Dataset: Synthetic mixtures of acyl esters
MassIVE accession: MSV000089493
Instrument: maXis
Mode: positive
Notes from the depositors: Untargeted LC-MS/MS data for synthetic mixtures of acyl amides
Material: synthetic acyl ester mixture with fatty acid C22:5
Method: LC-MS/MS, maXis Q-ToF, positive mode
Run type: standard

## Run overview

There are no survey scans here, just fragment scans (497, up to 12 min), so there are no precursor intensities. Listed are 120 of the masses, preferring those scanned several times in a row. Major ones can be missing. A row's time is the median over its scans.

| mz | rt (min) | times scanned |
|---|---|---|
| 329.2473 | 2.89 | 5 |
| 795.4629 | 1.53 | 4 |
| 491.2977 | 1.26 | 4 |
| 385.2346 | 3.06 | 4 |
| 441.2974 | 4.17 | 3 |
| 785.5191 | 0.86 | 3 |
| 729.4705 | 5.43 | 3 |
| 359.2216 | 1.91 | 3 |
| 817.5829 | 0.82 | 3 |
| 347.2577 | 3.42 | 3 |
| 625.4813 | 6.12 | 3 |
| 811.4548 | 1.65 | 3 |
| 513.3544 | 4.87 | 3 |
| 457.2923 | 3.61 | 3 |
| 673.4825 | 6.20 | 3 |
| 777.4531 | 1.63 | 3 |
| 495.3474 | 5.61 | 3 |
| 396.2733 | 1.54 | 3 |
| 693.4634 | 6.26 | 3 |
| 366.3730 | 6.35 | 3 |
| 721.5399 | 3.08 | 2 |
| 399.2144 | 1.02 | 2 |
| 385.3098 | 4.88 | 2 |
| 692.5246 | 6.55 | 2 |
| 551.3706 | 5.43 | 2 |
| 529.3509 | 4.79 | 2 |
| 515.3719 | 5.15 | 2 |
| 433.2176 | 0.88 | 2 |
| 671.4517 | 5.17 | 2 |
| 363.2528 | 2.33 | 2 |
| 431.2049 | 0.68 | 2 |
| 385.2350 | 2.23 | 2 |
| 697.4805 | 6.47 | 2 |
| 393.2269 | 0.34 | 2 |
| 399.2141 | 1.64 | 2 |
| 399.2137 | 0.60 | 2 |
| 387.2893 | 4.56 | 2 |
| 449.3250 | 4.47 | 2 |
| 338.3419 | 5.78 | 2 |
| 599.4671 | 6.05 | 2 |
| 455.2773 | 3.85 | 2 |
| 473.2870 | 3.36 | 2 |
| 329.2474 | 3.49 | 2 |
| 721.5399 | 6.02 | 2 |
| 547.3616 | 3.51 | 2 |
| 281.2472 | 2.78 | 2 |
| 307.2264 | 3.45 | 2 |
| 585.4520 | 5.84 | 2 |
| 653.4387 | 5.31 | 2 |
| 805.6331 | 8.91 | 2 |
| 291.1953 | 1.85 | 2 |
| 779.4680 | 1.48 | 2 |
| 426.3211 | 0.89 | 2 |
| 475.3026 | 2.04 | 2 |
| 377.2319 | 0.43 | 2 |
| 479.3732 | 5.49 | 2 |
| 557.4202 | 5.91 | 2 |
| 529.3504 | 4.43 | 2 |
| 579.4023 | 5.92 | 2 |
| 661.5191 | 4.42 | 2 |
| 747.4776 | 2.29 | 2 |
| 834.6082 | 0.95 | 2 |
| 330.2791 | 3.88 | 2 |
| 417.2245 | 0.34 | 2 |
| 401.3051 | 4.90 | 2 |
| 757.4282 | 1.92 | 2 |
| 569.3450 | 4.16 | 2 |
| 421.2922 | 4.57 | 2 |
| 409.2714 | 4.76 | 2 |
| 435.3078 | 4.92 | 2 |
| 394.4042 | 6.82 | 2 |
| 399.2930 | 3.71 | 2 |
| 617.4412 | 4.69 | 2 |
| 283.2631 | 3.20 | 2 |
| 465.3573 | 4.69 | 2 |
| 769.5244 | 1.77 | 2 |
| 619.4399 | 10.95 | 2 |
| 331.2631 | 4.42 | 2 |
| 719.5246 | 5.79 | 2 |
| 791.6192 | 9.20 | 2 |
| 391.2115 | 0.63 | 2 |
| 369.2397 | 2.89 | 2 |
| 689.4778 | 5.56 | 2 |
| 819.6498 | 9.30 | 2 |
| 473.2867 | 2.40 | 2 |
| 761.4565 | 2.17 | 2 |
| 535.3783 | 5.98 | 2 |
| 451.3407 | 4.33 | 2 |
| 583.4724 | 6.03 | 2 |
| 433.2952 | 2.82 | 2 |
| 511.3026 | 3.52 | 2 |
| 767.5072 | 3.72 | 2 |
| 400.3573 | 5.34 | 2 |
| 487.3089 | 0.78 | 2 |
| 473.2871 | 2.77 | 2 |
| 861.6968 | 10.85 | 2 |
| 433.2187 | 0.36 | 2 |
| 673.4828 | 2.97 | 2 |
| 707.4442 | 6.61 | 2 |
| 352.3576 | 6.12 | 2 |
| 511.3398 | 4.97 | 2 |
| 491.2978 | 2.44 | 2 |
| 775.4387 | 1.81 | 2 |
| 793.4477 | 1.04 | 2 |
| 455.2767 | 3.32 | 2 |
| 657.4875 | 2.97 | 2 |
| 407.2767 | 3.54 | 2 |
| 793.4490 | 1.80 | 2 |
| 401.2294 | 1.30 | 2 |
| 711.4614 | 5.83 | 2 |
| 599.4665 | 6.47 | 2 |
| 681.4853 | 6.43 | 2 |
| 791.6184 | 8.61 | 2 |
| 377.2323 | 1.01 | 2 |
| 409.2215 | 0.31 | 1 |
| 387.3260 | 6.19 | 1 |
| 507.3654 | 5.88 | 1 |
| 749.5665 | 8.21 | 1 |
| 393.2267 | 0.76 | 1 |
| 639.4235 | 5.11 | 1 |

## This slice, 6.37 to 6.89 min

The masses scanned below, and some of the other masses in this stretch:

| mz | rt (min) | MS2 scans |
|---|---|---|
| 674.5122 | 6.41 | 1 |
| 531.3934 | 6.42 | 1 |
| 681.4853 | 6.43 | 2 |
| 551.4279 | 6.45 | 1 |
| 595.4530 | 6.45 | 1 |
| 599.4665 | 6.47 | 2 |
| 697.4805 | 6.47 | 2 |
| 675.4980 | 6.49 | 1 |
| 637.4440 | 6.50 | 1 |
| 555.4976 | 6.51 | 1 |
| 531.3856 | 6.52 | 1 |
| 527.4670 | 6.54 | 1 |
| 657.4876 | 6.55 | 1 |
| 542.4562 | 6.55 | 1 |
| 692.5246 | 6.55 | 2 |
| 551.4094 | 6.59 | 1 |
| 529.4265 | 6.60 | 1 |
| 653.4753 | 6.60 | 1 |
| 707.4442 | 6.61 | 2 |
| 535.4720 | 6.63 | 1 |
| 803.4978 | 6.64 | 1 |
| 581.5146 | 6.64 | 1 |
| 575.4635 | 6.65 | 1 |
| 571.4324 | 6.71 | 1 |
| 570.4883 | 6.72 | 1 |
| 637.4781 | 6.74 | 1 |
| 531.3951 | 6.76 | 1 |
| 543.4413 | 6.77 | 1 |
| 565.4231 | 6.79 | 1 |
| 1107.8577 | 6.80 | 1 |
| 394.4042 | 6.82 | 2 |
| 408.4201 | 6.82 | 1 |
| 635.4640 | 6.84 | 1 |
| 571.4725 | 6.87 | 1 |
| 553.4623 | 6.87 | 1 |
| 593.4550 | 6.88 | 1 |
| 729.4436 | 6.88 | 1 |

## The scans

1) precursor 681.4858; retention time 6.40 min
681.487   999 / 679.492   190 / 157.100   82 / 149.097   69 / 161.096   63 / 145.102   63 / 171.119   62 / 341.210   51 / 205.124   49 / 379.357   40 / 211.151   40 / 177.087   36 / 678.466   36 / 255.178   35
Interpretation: Unassigned.

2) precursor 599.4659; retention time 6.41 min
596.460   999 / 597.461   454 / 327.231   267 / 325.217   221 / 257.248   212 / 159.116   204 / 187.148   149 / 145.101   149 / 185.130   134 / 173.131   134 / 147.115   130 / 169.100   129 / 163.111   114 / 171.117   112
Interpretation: Tentative composition C38H63O5+.

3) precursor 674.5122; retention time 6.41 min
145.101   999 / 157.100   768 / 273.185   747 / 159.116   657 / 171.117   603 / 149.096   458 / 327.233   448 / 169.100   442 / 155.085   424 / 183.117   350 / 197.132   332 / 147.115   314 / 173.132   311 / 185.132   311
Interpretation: Tentative formulas, best first: C37H73NO7P+, score 0.82. The first would be C37H72NO7P as [M+H]+. Assuming C37H73NO7P+: fragment formulas: 273.185 C18H25O2+, 197.132 C15H17+, 183.117 C14H15+, 155.085 C12H11+, 149.096 C10H13O+.

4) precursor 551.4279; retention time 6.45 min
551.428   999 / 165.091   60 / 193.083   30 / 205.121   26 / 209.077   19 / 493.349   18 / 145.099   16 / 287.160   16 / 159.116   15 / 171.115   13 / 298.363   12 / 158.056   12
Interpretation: Tentative formulas, best first: C31H60NaO6+, score 0.17.

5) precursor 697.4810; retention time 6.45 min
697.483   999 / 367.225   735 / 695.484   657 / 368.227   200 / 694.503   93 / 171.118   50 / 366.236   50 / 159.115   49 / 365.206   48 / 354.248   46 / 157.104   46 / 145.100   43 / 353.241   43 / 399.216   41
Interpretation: No confident match or formula.

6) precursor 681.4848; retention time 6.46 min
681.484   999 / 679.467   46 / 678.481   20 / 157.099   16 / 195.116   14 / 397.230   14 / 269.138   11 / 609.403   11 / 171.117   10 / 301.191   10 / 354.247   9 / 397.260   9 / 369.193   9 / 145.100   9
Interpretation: Unassigned.

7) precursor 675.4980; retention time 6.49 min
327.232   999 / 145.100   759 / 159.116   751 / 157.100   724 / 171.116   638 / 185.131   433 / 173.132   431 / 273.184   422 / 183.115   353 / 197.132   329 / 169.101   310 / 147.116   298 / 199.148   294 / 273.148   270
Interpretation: Tentative composition C44H67O5+.
Peaks: m/z 183.115 C14H15+ | m/z 197.132 C15H17+ | m/z 199.148 C15H19+ | m/z 273.148 C17H21O3+ | m/z 273.184 C18H25O2+ | m/z 327.232 C22H31O2+

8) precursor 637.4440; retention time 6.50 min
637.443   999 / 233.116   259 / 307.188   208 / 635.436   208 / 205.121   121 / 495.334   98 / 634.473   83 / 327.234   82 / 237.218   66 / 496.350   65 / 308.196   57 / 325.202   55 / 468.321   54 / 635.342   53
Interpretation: Tentative composition C38H62NaO6+. Another ion of the same compound would help confirm this. Estimated probability 0.51.
Peaks: m/z 205.121 C13H17O2+ | m/z 233.116 C14H17O3+ | m/z 237.218 C14H30NaO+ | m/z 496.350 C30H49NaO4+•

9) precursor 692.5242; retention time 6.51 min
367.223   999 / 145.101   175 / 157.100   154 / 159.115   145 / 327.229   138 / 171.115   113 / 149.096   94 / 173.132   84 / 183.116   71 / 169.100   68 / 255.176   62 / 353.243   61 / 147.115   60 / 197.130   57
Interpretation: Tentative composition C44H70NO5+.

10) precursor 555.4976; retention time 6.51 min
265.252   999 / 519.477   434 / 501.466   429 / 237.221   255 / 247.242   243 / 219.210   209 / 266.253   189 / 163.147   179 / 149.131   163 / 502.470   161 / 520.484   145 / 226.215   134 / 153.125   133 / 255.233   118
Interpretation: Tentative formulas, best first: C34H67O5+, score 0.80. The first would be C34H66O5 as [M+H]+. Assuming C34H67O5+: assigned product ions: 519.477 C34H63O3+, 501.466 C34H61O2+, 265.252 C18H33O+, 247.242 C18H31+, 237.221 C16H29O+, 219.210 C16H27+, 163.147 C12H19+, 149.131 C11H17+.

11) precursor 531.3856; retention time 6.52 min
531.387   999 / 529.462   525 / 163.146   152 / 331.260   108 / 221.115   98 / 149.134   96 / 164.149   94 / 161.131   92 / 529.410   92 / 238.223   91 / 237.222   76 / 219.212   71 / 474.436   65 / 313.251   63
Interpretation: Not annotated.

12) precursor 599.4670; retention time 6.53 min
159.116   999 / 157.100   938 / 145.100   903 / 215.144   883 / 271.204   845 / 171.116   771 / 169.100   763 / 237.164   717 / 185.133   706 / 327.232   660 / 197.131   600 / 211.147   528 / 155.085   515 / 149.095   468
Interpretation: Ion C38H63O5+, likely [M+H]+ of C38H62O5; structure open. Estimated probability 0.84.
Peaks: m/z 149.095 C10H13O+ | m/z 155.085 C12H11+ | m/z 197.131 C15H17+ | m/z 211.147 C16H19+ | m/z 237.164 C18H21+ | m/z 271.204 C19H27O+

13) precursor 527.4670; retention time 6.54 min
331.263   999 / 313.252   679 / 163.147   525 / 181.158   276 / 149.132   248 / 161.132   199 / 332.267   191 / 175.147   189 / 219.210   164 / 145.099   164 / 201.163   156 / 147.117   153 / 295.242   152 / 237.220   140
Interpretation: Ion C32H63O5+, likely [M+H]+ of C32H62O5; structure open. This scan alone may not settle the call. Estimated probability 0.71.
Peaks: m/z 149.132 C11H17+ | m/z 163.147 C12H19+ | m/z 175.147 C13H19+ | m/z 181.158 C12H21O+ | m/z 201.163 C15H21+ | m/z 219.210 C16H27+ | m/z 237.220 C16H29O+

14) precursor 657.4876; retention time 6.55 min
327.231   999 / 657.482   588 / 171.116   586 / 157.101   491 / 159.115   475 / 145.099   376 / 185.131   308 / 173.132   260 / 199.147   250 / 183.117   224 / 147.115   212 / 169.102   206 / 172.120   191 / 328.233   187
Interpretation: Tentative composition C44H65O4+. Estimated probability 0.59.
Peaks: m/z 183.117 C14H15+ | m/z 199.147 C15H19+ | m/z 327.231 C22H31O2+ | m/z 657.482 precursor

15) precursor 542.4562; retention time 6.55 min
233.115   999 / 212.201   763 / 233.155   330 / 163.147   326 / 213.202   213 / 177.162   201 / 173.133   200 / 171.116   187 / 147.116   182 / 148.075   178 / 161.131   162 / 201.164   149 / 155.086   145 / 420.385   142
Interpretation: Tentative composition C35H60NO3+. Estimated probability 0.53.
Peaks: m/z 148.075 C9H10NO+ | m/z 155.086 C12H11+ | m/z 163.147 C12H19+ | m/z 177.162 C13H21+ | m/z 201.164 C15H21+ | m/z 212.201 C13H26NO+ | m/z 233.115 C14H17O3+

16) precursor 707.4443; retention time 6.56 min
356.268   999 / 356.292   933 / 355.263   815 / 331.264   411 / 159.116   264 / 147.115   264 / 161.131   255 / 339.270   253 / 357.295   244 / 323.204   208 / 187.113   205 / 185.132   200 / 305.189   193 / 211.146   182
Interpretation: Not annotated.

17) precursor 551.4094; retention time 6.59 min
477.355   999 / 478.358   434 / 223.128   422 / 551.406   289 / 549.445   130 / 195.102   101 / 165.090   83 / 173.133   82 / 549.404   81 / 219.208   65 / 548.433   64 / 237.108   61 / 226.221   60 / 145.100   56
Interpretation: Not annotated.

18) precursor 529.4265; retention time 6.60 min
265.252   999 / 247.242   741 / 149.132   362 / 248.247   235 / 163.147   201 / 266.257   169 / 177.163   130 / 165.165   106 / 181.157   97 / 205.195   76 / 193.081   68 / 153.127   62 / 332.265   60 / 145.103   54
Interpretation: [M+H]+ of *OC(CCCCCCCCC)CC(=O)O with * = one 22:5 acyl chain, C34H56O4; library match, given at the level the spectrum supports. Double-bond position and branching are not determined.
Peaks: m/z 149.132 C11H17+ | m/z 153.127 C10H17O+ | m/z 163.147 C12H19+ | m/z 177.163 C13H21+ | m/z 205.195 C15H25+ | m/z 247.242 C18H31+ | m/z 265.252 C18H33O+

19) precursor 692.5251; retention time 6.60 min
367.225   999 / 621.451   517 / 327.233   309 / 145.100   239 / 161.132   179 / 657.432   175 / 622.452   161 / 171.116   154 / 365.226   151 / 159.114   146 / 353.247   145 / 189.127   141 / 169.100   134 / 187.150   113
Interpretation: No annotation.

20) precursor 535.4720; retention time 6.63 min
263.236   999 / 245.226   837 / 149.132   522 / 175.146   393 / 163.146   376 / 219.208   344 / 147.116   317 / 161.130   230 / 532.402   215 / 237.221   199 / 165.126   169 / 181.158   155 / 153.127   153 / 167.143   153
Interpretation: Composition C34H63O4+; not identified further. Estimated probability 1.00. Class: Fatty Acyls.
Peaks: m/z 149.132 C11H17+ | m/z 153.127 C10H17O+ | m/z 167.143 C11H19O+ | m/z 181.158 C12H21O+ | m/z 237.221 C16H29O+ | m/z 245.226 C18H29+ | m/z 263.236 C18H31O+

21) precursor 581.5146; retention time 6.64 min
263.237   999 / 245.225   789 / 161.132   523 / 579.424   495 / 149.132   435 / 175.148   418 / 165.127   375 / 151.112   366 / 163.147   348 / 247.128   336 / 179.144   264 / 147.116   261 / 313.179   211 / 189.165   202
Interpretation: Composition C36H69O5+; not identified further. Estimated probability 0.98. Class: Fatty Acyls.
Peaks: m/z 149.132 C11H17+ | m/z 163.147 C12H19+ | m/z 165.127 C11H17O+ | m/z 175.148 C13H19+ | m/z 245.225 C18H29+

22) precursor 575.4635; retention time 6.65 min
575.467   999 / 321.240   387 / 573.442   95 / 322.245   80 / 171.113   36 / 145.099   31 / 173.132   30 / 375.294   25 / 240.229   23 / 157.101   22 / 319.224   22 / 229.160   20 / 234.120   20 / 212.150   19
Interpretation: Unknown.

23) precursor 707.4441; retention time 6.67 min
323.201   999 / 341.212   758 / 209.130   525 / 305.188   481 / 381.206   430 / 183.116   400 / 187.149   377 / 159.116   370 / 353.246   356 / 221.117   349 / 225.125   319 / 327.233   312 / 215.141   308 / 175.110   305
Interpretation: Unassigned.

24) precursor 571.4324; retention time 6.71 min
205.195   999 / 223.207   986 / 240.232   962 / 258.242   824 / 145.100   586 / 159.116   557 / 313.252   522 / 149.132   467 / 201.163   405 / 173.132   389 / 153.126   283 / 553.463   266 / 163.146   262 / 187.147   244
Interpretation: Low-mass fragments fit 149.132 C11H17+.

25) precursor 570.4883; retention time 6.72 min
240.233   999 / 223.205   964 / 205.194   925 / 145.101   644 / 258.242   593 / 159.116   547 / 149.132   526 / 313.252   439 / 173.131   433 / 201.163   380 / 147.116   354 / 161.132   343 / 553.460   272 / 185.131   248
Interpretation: Tentative composition C37H64NO3+. Estimated probability 0.56.
Peaks: m/z 149.132 C11H17+ | m/z 201.163 C15H21+ | m/z 205.194 C15H25+ | m/z 223.205 C15H27O+ | m/z 258.242 C15H32NO2+ | m/z 313.252 C22H33O+ | m/z 553.460 C37H61O3+ loss of NH3

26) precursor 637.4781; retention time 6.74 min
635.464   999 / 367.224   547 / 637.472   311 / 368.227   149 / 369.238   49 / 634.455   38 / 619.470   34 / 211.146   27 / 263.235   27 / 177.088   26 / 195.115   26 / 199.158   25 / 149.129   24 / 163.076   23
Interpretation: Tentative formulas, best first: C39H66NaO5+, score 0.08.

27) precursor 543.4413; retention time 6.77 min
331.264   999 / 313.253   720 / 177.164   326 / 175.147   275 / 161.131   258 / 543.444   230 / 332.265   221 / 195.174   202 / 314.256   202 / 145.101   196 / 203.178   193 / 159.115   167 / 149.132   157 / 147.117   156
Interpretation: *OC(CCCCCCCCCC)CC(=O)O with * = one 22:5 acyl chain, C35H58O4, [M+H]+ (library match).
Peaks: m/z 149.132 C11H17+ | m/z 175.147 C13H19+ | m/z 195.174 C13H23O+ | m/z 203.178 C15H23+ | m/z 313.253 C22H33O+ | m/z 543.444 precursor

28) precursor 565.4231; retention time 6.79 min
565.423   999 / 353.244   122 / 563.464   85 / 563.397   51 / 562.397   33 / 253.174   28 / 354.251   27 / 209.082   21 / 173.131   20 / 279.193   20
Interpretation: Comes out with scan 27, and together they fit one molecule, C35H58O4, as [M+H]+ there and [M+Na]+ here. The ion is then C35H58NaO4+.

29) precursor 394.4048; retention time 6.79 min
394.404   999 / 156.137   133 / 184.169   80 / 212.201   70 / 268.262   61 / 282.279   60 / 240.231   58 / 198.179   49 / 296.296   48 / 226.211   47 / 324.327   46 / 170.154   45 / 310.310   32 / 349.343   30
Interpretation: Ion C26H52NO+, likely [M+H]+ of C26H51NO; structure open. Estimated probability 0.99. Class: Fatty Acyls.
Ranked candidates for C26H51NO [M+H]+: N-butyldocos-13-enamide, CCCCCCCCC=CCCCCCCCCCCCC(=O)NCCCC: 44% | N-octyloctadec-9-enamide, CCCCCCCCC=CCCCCCCCC(=O)NCCCCCCCC: 6% | something else: 50%
Peaks: m/z 156.137 C9H18NO+ | m/z 170.154 C10H20NO+ | m/z 184.169 C11H22NO+ | m/z 212.201 C13H26NO+ | m/z 240.231 C15H30NO+ | m/z 268.262 C17H34NO+ | m/z 282.279 C18H36NO+ | m/z 310.310 C20H40NO+ loss of C6H12 | m/z 394.404 precursor

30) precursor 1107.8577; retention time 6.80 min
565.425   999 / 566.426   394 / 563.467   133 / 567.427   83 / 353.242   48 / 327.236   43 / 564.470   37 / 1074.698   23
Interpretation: Comes out with scan 27, and together they fit one molecule, C35H58O4, as [M+H]+ there and [2M+Na]+ here. So this ion is probably C70H116NaO8+.

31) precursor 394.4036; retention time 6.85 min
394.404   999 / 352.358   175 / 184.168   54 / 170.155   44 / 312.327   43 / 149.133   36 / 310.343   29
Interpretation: Composition C26H52NO+; not identified further. This scan alone may not settle the call.

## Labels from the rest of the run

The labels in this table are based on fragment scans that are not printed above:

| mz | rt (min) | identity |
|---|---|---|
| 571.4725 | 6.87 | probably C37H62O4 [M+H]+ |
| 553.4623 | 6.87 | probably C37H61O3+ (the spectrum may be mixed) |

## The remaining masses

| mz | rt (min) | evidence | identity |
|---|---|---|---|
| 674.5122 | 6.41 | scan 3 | unknown |
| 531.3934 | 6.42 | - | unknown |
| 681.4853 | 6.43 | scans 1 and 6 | unknown |
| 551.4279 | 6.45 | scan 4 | unknown |
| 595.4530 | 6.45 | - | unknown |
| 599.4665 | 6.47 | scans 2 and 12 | probably C38H62O5 [M+H]+ |
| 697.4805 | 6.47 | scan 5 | unknown |
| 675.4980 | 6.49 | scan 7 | tentatively C44H67O5+ |
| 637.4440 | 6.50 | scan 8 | tentatively C38H62NaO6+ |
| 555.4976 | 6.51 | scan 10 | unknown |
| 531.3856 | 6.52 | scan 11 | unknown |
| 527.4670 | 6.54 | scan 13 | probably C32H62O5 [M+H]+ |
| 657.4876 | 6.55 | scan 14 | tentatively C44H65O4+ |
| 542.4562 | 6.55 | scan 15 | tentatively C35H60NO3+ |
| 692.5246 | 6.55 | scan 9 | tentatively C44H70NO5+ |
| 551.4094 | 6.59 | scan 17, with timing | probably [M+Na]+ of the molecule that gives 529.4265 (C34H56O4) |
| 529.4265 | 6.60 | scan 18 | probably C34H56O4 [M+H]+ |
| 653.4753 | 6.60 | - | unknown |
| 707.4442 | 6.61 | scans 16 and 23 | unknown |
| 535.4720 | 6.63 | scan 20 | C34H63O4+ |
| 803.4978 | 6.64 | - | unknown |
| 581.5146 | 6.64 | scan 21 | C36H69O5+ |
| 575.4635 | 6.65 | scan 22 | unknown |
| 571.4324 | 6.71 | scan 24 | unknown |
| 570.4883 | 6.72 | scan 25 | tentatively C37H64NO3+ |
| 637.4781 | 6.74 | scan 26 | unknown |
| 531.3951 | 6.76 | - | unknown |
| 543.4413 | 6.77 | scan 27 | probably C35H58O4 [M+H]+ |
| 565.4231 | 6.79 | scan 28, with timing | probably [M+Na]+ of the molecule that gives 543.4413 (C35H58O4) |
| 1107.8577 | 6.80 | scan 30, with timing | probably [2M+Na]+ of the molecule that gives 543.4413 (C35H58O4) |
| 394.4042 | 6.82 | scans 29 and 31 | probably C26H51NO [M+H]+ |
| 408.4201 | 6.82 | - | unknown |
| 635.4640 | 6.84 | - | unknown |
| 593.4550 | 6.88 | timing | probably [M+Na]+ of the molecule that gives 571.4725 (C37H62O4) |
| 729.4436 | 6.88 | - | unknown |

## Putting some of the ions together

- At 6.60 min, 2 masses probably come from one molecule, C34H56O4: 529.4265 [M+H]+ and 551.4094 [M+Na]+.
- At 6.77 min, 3 masses probably come from one molecule, C35H58O4: 543.4413 [M+H]+, 565.4231 [M+Na]+ and 1107.8577 [2M+Na]+.
- At 6.87 min, 2 masses probably come from one molecule, C37H62O4: 571.4725 [M+H]+ and 593.4550 [M+Na]+.